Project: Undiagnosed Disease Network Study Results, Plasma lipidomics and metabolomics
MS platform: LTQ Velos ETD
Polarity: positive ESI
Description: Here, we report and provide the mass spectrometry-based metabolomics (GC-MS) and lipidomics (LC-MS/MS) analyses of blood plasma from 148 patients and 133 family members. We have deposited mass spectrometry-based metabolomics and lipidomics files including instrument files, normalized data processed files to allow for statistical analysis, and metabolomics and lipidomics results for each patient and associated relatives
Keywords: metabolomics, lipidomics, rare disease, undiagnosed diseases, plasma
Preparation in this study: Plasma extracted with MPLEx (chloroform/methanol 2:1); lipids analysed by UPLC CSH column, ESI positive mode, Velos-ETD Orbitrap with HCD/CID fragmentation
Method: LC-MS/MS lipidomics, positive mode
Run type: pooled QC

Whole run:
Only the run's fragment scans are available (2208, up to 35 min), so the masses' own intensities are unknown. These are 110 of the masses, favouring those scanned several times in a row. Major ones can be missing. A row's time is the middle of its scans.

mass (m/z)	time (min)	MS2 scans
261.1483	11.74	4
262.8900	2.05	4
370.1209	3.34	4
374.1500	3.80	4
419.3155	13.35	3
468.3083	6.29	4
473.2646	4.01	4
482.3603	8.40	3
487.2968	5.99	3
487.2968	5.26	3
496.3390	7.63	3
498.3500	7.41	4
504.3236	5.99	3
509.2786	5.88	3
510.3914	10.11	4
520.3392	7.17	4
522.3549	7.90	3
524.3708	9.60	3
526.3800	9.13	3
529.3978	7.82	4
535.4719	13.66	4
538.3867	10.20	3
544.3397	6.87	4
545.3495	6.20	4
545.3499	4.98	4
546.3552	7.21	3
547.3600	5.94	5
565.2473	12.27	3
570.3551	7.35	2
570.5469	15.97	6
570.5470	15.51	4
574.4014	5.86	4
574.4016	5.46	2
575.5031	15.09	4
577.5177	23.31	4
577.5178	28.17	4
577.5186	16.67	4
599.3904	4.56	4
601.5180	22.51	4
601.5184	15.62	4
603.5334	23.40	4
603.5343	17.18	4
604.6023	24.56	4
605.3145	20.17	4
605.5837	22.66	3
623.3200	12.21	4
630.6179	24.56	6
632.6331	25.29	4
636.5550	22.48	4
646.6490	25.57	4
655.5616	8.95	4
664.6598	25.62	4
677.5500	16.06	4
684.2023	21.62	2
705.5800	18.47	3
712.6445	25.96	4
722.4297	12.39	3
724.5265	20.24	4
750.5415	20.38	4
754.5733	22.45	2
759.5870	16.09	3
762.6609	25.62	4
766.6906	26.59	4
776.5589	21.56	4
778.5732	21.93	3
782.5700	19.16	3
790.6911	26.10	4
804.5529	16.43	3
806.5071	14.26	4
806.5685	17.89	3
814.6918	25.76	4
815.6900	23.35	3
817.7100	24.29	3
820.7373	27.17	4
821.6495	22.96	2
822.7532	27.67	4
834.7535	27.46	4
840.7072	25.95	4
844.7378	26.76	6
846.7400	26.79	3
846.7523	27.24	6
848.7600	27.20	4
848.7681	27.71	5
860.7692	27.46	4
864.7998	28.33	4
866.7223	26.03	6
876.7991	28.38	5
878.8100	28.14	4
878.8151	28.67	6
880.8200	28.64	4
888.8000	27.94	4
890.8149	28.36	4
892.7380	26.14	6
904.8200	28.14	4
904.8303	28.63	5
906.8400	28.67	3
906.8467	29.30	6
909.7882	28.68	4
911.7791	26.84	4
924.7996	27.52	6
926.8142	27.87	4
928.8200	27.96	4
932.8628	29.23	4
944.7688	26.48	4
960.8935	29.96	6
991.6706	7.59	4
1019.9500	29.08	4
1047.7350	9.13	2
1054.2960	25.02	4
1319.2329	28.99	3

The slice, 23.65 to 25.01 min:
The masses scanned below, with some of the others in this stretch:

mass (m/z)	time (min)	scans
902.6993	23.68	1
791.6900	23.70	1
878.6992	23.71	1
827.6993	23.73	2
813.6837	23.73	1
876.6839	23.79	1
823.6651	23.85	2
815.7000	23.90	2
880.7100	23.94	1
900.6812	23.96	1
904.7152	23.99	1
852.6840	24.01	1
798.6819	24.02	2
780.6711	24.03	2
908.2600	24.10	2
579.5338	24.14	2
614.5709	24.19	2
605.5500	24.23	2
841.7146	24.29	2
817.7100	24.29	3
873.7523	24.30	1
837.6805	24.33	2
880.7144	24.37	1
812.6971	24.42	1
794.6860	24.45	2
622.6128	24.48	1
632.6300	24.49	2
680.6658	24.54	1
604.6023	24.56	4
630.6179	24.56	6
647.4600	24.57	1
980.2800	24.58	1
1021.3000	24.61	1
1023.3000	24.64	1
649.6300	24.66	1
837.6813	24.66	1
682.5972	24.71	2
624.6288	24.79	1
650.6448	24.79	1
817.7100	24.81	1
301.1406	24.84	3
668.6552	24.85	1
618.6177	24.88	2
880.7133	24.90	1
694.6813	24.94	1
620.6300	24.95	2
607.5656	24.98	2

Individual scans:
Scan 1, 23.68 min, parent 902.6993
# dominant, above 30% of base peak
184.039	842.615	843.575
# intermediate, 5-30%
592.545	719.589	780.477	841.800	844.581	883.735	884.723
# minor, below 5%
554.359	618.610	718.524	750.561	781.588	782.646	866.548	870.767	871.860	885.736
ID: A weak lead: PC O-46:7, C54H96NO7P, [M+H]+. This scan alone may not settle the call. (p = 0.68).
Peak formulas, by exact mass: 184.039 C11H6NO2+ | 554.359 C30H53NO6P+ | 842.615 C51H87O7P+•

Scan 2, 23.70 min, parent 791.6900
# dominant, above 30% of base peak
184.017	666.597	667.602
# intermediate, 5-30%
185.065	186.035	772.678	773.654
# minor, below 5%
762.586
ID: A weak lead: SM 40:0;O2, C45H93N2O6P, [M+H]+. The selected precursor is its M+2 isotope peak. (p = 0.57)

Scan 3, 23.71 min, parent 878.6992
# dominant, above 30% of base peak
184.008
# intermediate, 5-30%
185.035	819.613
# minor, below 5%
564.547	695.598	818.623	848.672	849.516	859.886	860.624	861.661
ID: Ion formula probably C52H97NO7P+. This scan alone may not settle the call. (p = 0.70)

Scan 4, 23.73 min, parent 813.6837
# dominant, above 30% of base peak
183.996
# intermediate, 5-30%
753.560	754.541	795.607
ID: Ion formula probably C47H94N2O6P+. This scan alone may not settle the call.

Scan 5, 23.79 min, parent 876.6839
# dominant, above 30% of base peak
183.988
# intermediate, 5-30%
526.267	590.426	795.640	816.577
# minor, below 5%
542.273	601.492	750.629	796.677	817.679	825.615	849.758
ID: Ion formula probably C52H95NO7P+. This scan alone may not settle the call.

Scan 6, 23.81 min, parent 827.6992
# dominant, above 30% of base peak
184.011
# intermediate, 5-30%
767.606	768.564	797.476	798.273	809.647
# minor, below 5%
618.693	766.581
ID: Ion formula probably C48H96N2O6P+. This scan alone may not settle the call.

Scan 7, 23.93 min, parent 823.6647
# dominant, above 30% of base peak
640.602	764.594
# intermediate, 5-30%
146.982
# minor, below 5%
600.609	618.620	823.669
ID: C46H93N2NaO6P+; most likely C46H93N2O6P as [M+Na]+. No structure assigned. (p = 0.92). Class: Sphingolipids.
Peak formulas, by exact mass: 146.982 C2H5NaO4P+ | 764.594 C43H84NNaO6P+ loss of C3H9N | 823.669 C46H93N2NaO6P+ precursor

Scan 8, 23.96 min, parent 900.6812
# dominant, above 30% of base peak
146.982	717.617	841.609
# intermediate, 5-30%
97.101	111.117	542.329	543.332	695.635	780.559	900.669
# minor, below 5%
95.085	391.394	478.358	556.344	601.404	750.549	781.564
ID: C52H96NNaO7P+; most likely C52H96NO7P as [M+Na]+. No structure assigned. (p = 0.95). Class: Glycerophospholipids.
Peak formulas, by exact mass: 97.101 C7H13+ | 111.117 C8H15+ | 146.982 C2H5NaO4P+ | 695.635 C47H83O3+ | 841.609 C49H87NaO7P+ loss of C3H9N

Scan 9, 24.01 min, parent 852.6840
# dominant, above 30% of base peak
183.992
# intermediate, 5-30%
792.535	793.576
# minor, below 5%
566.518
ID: Ion formula probably C50H95NO7P+. This scan alone may not settle the call. (p = 0.79).
Peak formulas, by exact mass: 183.992 C7H5O4P+•

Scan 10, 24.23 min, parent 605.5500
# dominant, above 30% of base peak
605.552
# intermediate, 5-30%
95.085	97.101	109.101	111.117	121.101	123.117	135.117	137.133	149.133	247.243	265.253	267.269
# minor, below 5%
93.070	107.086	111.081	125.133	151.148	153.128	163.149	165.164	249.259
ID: C39H73O4+; most likely C39H74O5 as [M+H-H2O]+. No structure assigned. (p = 0.95). Class: Glycerolipids.
Peak formulas, by exact mass: 93.070 C7H9+ | 95.085 C7H11+ | 97.101 C7H13+ | 107.086 C8H11+ | 109.101 C8H13+ | 111.081 C7H11O+ | 111.117 C8H15+ | 121.101 C9H13+ | 123.117 C9H15+ | 125.133 C9H17+ | 135.117 C10H15+ | 137.133 C10H17+ | 149.133 C11H17+ | 151.148 C11H19+ | 153.128 C10H17O+ | 163.149 C12H19+ | 165.164 C12H21+ | 247.243 C18H31+ | 249.259 C18H33+ | 265.253 C18H33O+ | 267.269 C18H35O+ | 605.552 C39H73O4+ precursor

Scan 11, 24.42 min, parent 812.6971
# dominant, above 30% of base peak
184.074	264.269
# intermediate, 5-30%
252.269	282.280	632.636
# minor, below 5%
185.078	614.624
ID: The fragments point to hexosylceramide: HexCer 18:1;O2/24:0, C48H93NO8, [M+H]+.
Peak formulas, by exact mass: 252.269 C17H34N+ | 264.269 C18H34N+ | 282.280 C18H36NO+ | 632.636 C42H82NO2+ loss of C6H12O6

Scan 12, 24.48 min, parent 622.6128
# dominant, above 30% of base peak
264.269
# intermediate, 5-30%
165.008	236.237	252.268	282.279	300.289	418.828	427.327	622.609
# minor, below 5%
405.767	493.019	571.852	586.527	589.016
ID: Lipid: Cer 18:1;O2/22:0 (C40H79NO3, [M+H]+).
Peak formulas, by exact mass: 236.237 C16H30N+ | 252.268 C17H34N+ | 264.269 C18H34N+ | 282.279 C18H36NO+ | 300.289 C18H38NO2+ | 622.609 C40H80NO3+ precursor

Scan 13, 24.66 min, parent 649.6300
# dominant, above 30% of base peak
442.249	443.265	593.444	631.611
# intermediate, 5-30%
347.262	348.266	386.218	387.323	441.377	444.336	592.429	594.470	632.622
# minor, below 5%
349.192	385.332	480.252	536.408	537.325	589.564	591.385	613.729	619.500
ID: Ion formula probably C42H82NO3+. The selected precursor is its M+1 isotope peak.

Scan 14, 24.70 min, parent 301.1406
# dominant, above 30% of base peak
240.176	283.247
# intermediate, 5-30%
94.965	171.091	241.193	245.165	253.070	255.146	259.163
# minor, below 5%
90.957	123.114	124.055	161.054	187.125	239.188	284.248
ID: Ion formula C16H22NaO4+; adduct and structure open. This ion alone may not settle the call. Much of the strong signal is not assigned to this ion.

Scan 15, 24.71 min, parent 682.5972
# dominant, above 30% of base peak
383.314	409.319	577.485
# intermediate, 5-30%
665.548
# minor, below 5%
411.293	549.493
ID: Ion formula C41H80NO6+; adduct and structure open. (p = 0.91). Class: Glycerolipids. This scan alone may not settle the call.
Peak formulas, by exact mass: 383.314 C23H43O4+ | 409.319 C24H43NO4+•

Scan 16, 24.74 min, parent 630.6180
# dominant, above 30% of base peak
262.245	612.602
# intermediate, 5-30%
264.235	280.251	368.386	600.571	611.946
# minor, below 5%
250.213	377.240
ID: Likely inorganic or metal-containing ion. (p = 0.80)

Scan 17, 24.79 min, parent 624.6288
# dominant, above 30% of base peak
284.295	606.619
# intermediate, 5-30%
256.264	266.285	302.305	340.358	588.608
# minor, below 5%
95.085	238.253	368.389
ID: C40H81NO3, seen as [M+H]+: Cer 40:0;O2. Belongs to ceramide.
Peak formulas, by exact mass: 95.085 C7H11+ | 238.253 C16H32N+ | 256.264 C16H34NO+ | 266.285 C18H36N+ | 284.295 C18H38NO+ | 302.305 C18H40NO2+ | 340.358 C22H46NO+ | 368.389 C24H50NO+ | 588.608 C40H78NO+ loss of 2 H2O | 606.619 C40H80NO2+ loss of H2O

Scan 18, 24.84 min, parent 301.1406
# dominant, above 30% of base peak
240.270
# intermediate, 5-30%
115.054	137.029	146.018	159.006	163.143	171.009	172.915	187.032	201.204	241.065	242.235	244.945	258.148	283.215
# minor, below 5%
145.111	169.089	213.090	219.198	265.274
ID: Ion formula C16H22NaO4+; adduct and structure open. This ion alone may not settle the call. Much of the strong signal is not assigned to this ion.

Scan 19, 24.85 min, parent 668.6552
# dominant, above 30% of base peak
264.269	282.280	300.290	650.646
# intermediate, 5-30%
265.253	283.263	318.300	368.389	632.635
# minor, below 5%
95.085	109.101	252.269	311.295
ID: Probably Cer 42:0;O3, C42H85NO4, as [M+H]+. (p = 0.72).
Peak formulas, by exact mass: 264.269 C18H34N+ | 265.253 C18H33O+ | 282.280 C18H36NO+ | 283.263 C18H35O2+ | 300.290 C18H38NO2+ | 318.300 C18H40NO3+ | 368.389 C24H50NO+ | 632.635 C42H82NO2+ loss of 2 H2O | 650.646 C42H84NO3+ loss of H2O

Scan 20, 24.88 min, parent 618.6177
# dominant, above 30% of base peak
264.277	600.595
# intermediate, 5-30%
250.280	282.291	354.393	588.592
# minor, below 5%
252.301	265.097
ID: Ion formula C41H80NO2+; adduct and structure open. This scan alone may not settle the call. Much of the strong signal is not assigned to this ion.

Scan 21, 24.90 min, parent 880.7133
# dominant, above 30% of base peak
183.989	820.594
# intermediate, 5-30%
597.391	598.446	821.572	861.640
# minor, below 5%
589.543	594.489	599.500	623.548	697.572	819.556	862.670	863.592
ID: Ion formula C52H99NO7P+; adduct and structure open. This scan alone may not settle the call.

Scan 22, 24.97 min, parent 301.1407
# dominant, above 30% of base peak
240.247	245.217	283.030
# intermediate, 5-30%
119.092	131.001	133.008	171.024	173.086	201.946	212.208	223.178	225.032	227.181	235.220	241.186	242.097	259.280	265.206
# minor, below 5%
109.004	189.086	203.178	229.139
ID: Ion formula C16H22NaO4+; adduct and structure open. This ion alone may not settle the call. Much of the strong signal is not assigned to this ion.

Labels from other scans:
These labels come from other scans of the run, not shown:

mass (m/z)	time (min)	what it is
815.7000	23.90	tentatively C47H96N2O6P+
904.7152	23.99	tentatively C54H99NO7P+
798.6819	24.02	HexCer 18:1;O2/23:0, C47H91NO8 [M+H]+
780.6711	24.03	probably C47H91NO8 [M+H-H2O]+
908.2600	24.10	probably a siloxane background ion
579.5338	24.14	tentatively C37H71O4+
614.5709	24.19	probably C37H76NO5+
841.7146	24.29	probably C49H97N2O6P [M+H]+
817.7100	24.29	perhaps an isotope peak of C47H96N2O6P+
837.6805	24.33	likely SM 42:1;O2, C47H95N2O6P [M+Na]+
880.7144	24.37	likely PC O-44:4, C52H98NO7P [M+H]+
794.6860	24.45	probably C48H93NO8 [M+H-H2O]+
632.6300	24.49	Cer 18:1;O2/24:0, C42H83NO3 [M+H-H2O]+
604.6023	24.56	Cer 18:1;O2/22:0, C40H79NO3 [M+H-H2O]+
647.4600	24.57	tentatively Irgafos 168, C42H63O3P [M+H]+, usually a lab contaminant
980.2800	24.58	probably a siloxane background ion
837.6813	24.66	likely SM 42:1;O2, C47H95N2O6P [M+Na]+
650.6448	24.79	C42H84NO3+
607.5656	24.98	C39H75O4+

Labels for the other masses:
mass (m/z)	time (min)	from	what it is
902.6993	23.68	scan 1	tentatively PC O-46:7, C54H96NO7P [M+H]+
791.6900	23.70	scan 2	perhaps an isotope peak of C45H94N2O6P+
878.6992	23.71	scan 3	tentatively C52H97NO7P+
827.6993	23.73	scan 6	tentatively C48H96N2O6P+
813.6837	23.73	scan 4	tentatively C47H94N2O6P+
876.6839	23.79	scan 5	tentatively C52H95NO7P+
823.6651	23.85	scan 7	probably C46H93N2O6P [M+Na]+
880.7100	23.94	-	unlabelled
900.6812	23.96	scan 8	probably C52H96NO7P [M+Na]+
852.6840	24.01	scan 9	tentatively C50H95NO7P+
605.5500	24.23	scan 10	probably C39H74O5 [M+H-H2O]+
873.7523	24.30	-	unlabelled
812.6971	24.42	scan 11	HexCer 18:1;O2/24:0, C48H93NO8 [M+H]+
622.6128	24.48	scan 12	Cer 18:1;O2/22:0, C40H79NO3 [M+H]+
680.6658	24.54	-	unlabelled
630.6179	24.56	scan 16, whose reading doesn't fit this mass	unlabelled
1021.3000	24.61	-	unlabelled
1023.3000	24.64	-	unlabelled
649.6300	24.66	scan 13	perhaps an isotope peak of C42H82NO3+
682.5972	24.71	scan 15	probably C41H80NO6+
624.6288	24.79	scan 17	putatively Cer 40:0;O2, C40H81NO3 [M+H]+
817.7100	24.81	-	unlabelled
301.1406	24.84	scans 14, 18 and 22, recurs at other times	probably C16H22NaO4+ (the spectrum may be mixed) (perhaps background, or a peak's tail)
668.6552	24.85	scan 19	likely Cer 42:0;O3, C42H85NO4 [M+H]+
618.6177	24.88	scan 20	probably C41H80NO2+ (the spectrum may be mixed)
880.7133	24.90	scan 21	probably C52H99NO7P+
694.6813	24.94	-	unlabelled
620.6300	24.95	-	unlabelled